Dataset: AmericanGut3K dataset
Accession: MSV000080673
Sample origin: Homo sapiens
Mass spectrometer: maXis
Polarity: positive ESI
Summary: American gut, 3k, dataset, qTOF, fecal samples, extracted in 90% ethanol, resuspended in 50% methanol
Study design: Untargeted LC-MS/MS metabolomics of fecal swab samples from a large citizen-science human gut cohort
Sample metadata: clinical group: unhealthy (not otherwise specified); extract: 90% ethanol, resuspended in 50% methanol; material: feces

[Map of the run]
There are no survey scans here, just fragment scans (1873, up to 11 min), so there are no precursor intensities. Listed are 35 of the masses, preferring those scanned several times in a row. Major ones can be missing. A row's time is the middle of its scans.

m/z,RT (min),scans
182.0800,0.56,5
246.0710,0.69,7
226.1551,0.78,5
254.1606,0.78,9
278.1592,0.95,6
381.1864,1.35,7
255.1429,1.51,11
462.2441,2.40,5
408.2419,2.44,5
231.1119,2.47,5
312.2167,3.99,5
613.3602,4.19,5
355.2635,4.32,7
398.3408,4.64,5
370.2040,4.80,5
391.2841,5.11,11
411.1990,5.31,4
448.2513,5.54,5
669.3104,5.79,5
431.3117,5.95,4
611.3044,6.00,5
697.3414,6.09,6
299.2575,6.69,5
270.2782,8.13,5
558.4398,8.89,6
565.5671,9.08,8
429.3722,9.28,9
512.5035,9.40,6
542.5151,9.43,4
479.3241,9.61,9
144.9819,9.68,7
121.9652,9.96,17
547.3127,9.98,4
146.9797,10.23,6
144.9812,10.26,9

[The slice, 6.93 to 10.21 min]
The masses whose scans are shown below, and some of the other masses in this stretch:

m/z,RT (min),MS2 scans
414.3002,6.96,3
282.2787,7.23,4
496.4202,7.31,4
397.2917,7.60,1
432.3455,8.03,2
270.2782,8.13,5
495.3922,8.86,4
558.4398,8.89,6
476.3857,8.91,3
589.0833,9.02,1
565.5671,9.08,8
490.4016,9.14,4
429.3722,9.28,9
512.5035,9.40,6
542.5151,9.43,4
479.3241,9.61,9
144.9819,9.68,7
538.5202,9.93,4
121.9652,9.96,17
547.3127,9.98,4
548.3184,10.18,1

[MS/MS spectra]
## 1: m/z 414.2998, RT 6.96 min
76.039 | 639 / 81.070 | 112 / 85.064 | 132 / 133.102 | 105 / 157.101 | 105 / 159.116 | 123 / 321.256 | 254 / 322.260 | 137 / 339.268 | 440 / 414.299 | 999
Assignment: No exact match. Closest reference: Ala-HDCA, CC(NC(=O)CCC(C)C1CCC2C3CC(O)C4CC(O)CCC4(C)C3CCC12C)C(=O)O ([M+H-2H2O]+ 428.3159), shifted by -14.0157 (-CH2). Ion formula C26H40NO3+. The formula is firmer than the structure.
Peak assignments: 414.299 = C26H40NO3+ (precursor); 339.268 = C24H35O+ (C2H5NO2 lost); 321.256 = C24H33+ (C2H7NO3 lost); 159.116 = C12H15+; 157.101 = C12H13+; 133.102 = C10H13+; 85.064 = C5H9O+; 81.070 = C6H9+; 76.039 = C2H6NO2+

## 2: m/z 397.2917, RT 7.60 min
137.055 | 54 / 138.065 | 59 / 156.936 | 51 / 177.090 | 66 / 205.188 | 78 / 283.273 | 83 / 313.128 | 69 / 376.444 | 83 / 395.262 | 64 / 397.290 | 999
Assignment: Tentative composition C21H42NaO5+. This ion alone may not settle the call.

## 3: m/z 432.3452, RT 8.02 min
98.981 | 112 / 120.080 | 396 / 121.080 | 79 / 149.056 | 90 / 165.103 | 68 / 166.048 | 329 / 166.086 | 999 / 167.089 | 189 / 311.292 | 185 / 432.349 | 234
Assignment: The ion is C27H46NO3+. Estimated probability 0.99.
Peak assignments: 432.349 = C27H46NO3+ (precursor); 311.292 = C20H39O2+ (C7H7NO lost); 166.086 = C9H12NO2+; 166.048 = C8H8NO3+; 120.080 = C8H10N+

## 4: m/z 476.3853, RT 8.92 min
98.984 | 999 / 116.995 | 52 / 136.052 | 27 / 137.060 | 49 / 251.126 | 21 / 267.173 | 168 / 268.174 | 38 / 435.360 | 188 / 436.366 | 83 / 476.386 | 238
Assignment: The ion is C26H55NO4P+. Estimated probability 0.97.
Peak assignments: 476.386 = C26H55NO4P+ (precursor); 435.360 = C24H52O4P+ (C2H3N lost); 267.173 = C12H28O4P+; 98.984 = H4O4P+

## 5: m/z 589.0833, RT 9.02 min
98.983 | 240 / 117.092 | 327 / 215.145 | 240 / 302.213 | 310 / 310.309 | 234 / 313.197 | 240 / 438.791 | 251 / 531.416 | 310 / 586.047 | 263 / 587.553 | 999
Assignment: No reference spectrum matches. No confident formula.

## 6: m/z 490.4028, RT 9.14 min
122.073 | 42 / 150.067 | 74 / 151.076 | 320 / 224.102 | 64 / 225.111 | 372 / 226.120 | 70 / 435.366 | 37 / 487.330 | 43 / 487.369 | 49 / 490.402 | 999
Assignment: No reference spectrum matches. Ranked ion formulas (unconfirmed): C27H57NO4P+, score 0.71. The first would be C27H56NO4P as [M+H]+. Under C27H57NO4P+: assigned product ions: 226.120 C8H21NO4P+, 224.102 C8H19NO4P+.

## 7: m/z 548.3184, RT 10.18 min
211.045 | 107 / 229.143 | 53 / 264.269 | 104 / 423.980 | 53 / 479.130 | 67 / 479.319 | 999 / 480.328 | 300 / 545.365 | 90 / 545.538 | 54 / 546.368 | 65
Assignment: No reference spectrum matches. Ranked ion formulas (unconfirmed): C28H47NNaO8+, score 0.10.

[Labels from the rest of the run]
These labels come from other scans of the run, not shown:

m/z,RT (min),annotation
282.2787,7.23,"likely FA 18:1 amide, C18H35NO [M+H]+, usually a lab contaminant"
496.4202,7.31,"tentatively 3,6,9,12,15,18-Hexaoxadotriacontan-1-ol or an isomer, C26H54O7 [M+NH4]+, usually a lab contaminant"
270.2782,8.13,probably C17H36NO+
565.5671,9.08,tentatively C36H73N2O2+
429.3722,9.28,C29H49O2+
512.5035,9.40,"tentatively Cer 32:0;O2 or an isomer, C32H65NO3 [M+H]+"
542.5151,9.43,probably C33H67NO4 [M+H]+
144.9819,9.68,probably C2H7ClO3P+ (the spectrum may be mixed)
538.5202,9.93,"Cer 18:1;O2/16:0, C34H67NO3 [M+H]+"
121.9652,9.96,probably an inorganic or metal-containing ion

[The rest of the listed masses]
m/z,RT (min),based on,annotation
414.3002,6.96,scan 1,C26H40NO3+
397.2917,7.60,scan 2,tentatively C21H42NaO5+
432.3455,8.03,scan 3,C27H46NO3+
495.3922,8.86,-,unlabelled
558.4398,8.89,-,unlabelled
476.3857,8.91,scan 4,C26H55NO4P+
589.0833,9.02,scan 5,unlabelled
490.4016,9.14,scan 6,unlabelled
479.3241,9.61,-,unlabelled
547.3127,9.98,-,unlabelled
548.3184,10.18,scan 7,unlabelled